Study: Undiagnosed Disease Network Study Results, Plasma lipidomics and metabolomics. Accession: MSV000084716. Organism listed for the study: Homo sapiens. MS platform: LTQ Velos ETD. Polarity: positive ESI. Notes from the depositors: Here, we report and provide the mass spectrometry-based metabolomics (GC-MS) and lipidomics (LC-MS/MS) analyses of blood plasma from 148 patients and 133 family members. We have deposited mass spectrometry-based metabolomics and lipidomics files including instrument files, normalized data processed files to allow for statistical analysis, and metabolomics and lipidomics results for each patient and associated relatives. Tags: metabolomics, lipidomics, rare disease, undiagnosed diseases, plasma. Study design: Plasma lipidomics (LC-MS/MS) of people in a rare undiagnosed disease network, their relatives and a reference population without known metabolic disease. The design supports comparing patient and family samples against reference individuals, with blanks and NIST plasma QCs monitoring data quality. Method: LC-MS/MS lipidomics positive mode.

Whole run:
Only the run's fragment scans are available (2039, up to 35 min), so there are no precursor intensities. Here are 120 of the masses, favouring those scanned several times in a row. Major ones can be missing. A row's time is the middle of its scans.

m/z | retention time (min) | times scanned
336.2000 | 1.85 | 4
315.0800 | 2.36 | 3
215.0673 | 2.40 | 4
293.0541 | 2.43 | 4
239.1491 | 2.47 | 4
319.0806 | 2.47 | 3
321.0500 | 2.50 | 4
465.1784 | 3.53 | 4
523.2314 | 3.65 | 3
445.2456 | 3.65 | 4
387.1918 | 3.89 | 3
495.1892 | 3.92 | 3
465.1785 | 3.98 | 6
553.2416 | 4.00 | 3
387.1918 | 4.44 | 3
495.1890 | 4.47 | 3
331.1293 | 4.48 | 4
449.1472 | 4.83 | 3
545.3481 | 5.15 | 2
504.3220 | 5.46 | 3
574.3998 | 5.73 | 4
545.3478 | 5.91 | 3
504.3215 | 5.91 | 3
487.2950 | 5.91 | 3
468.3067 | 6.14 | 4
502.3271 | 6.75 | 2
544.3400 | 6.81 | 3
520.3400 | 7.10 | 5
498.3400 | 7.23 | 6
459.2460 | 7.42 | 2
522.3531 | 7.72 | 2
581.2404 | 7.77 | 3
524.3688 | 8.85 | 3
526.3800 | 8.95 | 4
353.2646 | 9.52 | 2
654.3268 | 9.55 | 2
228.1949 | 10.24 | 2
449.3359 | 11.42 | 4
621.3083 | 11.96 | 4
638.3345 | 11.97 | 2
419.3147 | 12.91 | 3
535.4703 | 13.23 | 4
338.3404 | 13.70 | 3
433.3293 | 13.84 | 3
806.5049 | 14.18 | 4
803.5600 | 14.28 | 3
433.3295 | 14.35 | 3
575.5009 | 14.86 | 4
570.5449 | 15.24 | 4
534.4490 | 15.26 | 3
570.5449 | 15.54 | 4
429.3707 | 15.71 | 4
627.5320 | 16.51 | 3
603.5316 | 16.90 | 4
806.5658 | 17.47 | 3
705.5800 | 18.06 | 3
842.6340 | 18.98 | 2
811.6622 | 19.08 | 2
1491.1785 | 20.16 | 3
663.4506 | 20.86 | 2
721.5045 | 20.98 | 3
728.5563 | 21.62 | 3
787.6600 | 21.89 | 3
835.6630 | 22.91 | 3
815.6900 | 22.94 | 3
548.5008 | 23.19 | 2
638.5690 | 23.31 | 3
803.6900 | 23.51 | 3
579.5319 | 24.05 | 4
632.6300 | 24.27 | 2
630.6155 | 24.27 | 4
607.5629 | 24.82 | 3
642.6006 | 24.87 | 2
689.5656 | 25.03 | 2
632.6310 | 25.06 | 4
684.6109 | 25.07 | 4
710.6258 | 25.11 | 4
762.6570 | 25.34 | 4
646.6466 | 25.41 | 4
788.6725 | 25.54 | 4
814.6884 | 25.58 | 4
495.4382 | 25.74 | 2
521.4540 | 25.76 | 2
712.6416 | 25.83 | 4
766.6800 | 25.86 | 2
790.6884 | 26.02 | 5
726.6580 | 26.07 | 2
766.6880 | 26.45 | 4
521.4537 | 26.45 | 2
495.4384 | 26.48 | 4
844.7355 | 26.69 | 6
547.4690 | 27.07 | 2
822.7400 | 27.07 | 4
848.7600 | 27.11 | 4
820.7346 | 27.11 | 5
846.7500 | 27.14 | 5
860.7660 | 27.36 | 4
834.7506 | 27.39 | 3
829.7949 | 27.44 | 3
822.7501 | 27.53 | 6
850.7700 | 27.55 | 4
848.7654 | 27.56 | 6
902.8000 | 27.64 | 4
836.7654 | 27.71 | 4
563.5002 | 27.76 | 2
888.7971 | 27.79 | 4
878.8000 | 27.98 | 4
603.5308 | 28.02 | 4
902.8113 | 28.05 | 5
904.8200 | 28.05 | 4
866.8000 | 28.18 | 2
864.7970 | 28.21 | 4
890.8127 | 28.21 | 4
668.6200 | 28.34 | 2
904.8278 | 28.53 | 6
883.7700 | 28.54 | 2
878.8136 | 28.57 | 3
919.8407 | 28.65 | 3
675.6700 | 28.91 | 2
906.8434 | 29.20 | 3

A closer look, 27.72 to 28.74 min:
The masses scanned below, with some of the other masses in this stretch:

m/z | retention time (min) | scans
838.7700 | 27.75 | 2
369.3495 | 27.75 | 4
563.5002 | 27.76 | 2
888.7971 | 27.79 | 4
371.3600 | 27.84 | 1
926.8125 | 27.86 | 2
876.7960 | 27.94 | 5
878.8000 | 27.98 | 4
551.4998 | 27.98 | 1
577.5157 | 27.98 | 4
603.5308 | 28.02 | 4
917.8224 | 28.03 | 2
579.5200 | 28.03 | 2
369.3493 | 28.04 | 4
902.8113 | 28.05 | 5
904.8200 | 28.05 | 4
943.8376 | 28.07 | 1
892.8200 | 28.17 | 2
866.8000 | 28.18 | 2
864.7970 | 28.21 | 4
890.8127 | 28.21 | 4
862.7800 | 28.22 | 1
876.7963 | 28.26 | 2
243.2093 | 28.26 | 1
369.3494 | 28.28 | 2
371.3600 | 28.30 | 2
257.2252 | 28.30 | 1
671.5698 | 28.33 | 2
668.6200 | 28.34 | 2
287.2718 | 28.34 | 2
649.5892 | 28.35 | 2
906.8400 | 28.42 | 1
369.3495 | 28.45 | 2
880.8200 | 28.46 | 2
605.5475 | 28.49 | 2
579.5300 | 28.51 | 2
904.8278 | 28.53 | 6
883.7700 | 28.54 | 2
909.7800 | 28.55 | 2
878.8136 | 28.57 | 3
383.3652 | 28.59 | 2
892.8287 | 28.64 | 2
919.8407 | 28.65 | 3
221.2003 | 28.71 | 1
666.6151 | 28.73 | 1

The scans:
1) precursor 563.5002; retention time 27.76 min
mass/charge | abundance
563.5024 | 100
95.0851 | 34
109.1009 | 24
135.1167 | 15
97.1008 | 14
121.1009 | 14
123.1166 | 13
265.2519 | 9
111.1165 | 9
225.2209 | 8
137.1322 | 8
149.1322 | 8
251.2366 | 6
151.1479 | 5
Composition C36H67O4+; not identified further. Estimated probability 0.99.

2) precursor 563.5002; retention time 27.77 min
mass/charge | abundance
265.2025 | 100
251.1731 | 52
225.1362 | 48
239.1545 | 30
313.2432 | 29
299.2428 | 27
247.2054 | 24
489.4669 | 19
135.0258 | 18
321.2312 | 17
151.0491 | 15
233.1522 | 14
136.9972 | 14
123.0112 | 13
Composition C36H67O4+; not identified further. A better scan would help confirm this.

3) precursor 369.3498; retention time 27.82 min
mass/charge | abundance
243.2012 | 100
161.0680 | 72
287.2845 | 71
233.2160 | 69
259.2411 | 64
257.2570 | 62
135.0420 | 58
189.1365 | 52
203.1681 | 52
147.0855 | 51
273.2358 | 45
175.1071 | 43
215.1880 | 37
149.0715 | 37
Ion formula probably C27H45+. A better scan would help confirm this. Much of the strong signal is not assigned to this ion.

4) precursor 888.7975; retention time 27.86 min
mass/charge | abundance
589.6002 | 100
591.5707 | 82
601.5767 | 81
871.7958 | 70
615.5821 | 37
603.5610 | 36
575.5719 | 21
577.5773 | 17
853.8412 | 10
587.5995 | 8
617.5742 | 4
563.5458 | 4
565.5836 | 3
Ion formula probably C56H106NO6+. Estimated probability 0.76.

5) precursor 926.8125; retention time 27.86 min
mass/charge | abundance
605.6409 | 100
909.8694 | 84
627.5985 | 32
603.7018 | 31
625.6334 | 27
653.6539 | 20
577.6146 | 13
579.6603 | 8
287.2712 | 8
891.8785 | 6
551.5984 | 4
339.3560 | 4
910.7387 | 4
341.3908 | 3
Ion formula probably C59H108NO6+. A better scan would help confirm this.

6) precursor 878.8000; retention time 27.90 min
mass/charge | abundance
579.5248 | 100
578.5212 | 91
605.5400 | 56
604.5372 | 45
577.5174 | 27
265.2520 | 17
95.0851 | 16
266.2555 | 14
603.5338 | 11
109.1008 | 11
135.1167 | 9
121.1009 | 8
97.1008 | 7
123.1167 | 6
By mass alone: 135.1167 C10H15+, 121.1009 C9H13+, 109.1008 C8H13+, 97.1008 C7H13+, 95.0851 C7H11+. Formula: undetermined. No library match.

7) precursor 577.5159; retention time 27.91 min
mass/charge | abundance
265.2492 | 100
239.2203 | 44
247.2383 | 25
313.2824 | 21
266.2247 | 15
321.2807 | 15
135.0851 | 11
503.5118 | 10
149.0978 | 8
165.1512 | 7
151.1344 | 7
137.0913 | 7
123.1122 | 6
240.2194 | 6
Ion formula probably C37H69O4+. A better scan would help confirm this. Much of the strong signal is not assigned to this ion.

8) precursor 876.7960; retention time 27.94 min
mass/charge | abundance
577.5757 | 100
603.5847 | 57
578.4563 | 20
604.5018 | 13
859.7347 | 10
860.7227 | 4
Composition C55H106NO6+; not identified further. A better scan would help confirm this.

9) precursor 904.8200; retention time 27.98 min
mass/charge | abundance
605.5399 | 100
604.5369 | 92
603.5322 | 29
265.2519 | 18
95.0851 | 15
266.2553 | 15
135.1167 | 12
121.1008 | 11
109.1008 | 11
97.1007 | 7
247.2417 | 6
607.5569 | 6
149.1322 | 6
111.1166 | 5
Composition C57H108NO6+; not identified further. The selected precursor is its M+2 isotope peak.

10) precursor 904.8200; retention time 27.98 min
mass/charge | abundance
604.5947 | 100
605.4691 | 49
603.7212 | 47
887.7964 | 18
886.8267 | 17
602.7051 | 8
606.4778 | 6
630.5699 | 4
Neutral losses: NH3 to 887.7964. Ion formula probably C57H108NO6+. The selected precursor is its M+2 isotope peak.

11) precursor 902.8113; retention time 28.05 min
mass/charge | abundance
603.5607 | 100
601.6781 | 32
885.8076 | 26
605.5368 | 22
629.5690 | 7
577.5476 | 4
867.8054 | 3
Composition C57H108NO6+; not identified further. A better scan would help confirm this.

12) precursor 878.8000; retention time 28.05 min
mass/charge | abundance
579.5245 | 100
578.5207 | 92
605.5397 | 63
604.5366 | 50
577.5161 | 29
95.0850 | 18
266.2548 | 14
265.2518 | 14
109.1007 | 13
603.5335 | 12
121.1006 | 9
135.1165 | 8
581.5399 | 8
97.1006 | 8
By mass alone: 135.1165 C10H15+, 121.1006 C9H13+, 109.1007 C8H13+, 97.1006 C7H13+, 95.0850 C7H11+. Formula: undetermined. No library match.

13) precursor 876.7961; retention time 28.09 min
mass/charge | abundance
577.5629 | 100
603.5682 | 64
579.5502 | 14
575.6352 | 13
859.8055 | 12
Ion formula probably C55H106NO6+.

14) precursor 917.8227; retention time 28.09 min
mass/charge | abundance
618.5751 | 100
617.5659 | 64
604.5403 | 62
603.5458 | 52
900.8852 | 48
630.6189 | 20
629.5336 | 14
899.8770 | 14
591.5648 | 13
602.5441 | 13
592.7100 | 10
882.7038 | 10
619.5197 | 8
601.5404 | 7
Ion formula probably C57H109N2O6+. This ion alone may not settle the call.

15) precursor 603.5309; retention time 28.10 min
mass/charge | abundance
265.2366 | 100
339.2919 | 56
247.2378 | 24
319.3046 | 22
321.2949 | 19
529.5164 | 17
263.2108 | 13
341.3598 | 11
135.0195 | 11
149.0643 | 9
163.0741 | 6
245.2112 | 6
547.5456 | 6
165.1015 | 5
Composition C39H71O4+; not identified further. A better scan would help confirm this.

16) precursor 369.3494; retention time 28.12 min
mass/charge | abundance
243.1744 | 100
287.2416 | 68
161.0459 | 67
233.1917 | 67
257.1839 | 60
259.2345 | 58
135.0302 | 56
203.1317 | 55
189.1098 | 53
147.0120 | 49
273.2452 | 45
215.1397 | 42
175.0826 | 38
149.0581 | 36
Composition C27H45+; not identified further. A better scan would help confirm this. Much of the strong signal is not assigned to this ion.

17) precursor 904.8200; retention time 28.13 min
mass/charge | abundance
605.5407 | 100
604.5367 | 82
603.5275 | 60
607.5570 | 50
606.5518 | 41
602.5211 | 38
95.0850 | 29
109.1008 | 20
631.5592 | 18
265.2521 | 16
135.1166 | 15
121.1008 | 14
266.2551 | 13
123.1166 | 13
Composition C57H108NO6+; not identified further. The selected precursor is its M+2 isotope peak.

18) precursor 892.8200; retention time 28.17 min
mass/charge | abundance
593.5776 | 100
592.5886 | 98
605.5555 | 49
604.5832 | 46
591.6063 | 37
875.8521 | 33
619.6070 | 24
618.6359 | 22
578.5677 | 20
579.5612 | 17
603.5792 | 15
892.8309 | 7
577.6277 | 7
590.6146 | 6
Ion formula probably C56H108NO6+. The selected precursor is its M+2 isotope peak.

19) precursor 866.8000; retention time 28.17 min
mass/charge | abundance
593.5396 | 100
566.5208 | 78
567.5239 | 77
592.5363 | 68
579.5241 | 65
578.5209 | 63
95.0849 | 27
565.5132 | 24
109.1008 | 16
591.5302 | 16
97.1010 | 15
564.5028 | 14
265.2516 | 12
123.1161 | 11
By mass alone: 123.1161 C9H15+, 109.1008 C8H13+, 97.1010 C7H13+, 95.0849 C7H11+. Formula: undetermined. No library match.

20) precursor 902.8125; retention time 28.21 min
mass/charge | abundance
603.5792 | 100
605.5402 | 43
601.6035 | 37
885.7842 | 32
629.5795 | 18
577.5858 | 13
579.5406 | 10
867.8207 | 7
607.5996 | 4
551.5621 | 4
Composition C57H108NO6+; not identified further. A better scan would help confirm this.

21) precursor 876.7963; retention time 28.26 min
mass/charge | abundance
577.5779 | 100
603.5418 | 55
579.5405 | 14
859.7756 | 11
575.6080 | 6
Ion formula probably C55H106NO6+. Estimated probability 0.68.

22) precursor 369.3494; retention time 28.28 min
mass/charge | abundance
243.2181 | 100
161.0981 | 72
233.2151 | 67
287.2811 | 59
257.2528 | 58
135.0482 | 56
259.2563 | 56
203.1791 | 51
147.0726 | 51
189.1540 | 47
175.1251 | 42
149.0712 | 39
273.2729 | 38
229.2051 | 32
Ion formula probably C27H45+. A better scan would help confirm this. Much of the strong signal is not assigned to this ion.

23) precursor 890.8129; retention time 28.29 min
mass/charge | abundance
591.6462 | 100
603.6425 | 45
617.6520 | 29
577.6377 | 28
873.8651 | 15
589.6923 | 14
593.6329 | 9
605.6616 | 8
Composition C56H108NO6+; not identified further. A better scan would help confirm this.

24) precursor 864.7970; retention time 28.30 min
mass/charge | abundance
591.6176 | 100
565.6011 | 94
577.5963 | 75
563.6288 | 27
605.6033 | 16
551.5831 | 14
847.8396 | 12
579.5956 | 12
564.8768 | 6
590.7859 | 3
Ion formula probably C54H106NO6+. A better scan would help confirm this.

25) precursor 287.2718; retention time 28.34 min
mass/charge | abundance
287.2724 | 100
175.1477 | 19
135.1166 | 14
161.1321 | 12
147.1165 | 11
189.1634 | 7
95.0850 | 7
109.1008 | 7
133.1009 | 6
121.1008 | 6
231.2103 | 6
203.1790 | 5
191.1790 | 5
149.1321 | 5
Composition C21H35+; not identified further. Estimated probability 0.99.

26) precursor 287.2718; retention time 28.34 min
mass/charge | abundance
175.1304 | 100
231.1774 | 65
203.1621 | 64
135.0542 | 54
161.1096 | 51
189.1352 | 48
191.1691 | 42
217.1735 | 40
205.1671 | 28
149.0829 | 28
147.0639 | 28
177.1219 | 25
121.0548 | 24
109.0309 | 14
Composition C21H35+; not identified further. A better scan would help confirm this. Much of the strong signal is not assigned to this ion.

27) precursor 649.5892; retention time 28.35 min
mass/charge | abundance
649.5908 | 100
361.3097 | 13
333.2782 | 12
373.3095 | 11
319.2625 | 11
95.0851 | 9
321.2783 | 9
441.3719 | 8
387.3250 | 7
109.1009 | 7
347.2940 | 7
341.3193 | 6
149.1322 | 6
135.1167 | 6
Ion formula probably C45H77O2+. Estimated probability 0.77.

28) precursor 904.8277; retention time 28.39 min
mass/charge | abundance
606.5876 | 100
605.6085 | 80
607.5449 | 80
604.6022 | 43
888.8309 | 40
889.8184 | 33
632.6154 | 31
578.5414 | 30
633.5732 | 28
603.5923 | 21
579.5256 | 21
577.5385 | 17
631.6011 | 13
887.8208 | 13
Ion formula probably C57H110NO6+.

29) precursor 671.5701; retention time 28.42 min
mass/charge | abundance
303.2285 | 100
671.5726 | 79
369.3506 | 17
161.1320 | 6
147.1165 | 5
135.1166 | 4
Level 3: C45H76O2 | [M+Na]+ | CE 18:2 or isomer.

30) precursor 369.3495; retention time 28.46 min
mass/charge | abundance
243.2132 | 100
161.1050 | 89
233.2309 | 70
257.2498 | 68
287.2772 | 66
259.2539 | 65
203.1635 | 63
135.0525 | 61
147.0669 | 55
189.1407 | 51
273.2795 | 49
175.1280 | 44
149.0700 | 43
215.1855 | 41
Ion formula probably C27H45+. A better scan would help confirm this. Much of the strong signal is not assigned to this ion.

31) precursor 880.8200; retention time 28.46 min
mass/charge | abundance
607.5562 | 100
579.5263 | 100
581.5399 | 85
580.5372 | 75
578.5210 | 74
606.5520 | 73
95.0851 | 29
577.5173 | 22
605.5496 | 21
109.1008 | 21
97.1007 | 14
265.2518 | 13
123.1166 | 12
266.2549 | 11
Composition C55H108NO6+; not identified further. The selected precursor is its M+2 isotope peak.

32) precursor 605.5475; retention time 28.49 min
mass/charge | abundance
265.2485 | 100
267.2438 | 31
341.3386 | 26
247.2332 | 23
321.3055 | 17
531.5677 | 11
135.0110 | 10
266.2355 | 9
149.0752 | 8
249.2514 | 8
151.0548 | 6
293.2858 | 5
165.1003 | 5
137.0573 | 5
Ion formula probably C39H73O4+.

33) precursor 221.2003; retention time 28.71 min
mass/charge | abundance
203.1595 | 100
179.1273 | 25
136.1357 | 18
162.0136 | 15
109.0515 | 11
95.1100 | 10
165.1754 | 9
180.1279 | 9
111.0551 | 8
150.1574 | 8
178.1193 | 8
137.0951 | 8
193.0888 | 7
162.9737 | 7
Formula: undetermined. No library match.

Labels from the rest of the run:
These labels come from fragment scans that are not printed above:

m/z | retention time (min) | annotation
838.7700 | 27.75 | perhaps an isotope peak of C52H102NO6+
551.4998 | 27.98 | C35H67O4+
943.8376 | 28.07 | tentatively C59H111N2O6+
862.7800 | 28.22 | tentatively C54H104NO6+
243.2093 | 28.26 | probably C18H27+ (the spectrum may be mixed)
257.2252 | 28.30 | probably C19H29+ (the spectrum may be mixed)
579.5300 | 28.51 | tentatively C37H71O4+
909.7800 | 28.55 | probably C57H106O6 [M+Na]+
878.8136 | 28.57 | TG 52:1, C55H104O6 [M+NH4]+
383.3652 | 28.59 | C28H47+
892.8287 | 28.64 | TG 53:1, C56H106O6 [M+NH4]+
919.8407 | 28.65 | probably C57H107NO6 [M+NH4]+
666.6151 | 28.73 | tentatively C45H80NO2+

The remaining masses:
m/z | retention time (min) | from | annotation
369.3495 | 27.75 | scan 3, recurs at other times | tentatively C27H45+ (the spectrum may be mixed) (perhaps background, or a peak's tail)
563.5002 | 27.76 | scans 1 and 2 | C36H67O4+
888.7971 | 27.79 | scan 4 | tentatively C56H106NO6+
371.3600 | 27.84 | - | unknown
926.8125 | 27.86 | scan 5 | tentatively C59H108NO6+
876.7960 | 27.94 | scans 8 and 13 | probably C55H106NO6+
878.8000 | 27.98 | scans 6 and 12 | unknown
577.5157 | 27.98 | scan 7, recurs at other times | tentatively C37H69O4+ (the spectrum may be mixed) (perhaps background, or a peak's tail)
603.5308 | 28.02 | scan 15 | probably C39H71O4+
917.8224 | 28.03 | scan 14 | tentatively C57H109N2O6+
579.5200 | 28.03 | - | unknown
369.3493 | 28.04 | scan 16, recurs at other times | probably C27H45+ (the spectrum may be mixed) (perhaps background, or a peak's tail)
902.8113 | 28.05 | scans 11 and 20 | probably C57H108NO6+
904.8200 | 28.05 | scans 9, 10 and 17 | perhaps an isotope peak of C57H108NO6+
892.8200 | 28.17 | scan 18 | perhaps an isotope peak of C56H108NO6+
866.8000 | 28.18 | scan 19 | unknown
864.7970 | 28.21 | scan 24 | tentatively C54H106NO6+
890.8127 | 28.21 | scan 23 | probably C56H108NO6+
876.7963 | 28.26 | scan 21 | tentatively C55H106NO6+
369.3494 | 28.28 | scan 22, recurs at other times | tentatively C27H45+ (the spectrum may be mixed) (perhaps background, or a peak's tail)
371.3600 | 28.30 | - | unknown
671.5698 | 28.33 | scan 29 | tentatively CE 18:2 or an isomer, C45H76O2 [M+Na]+
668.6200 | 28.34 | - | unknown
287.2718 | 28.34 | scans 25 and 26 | C21H35+
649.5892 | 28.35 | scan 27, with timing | probably [M+H]+ of the molecule that gives 671.5698 (tentatively CE 18:2 or an isomer)
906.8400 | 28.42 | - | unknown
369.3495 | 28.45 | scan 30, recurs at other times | tentatively C27H45+ (the spectrum may be mixed) (perhaps background, or a peak's tail)
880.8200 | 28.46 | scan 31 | perhaps an isotope peak of C55H108NO6+
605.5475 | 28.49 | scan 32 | tentatively C39H73O4+
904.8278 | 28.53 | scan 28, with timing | probably [M+NH4]+ of the molecule that gives 909.7800 (C57H106O6)
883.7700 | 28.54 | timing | probably [M+Na]+ of the molecule that gives 878.8136 (TG 52:1)
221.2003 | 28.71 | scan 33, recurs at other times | unknown (perhaps background, or a peak's tail)

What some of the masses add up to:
- At 28.33 min, 2 masses probably come from one molecule, tentatively CE 18:2 or an isomer (C45H76O2): 671.5698 [M+Na]+ and 649.5892 [M+H]+.
- At 28.55 min, 2 masses probably come from one molecule, C57H106O6: 909.7800 [M+Na]+ and 904.8278 [M+NH4]+.
- At 28.57 min, 2 masses probably come from one molecule, TG 52:1 (C55H104O6): 878.8136 [M+NH4]+ and 883.7700 [M+Na]+.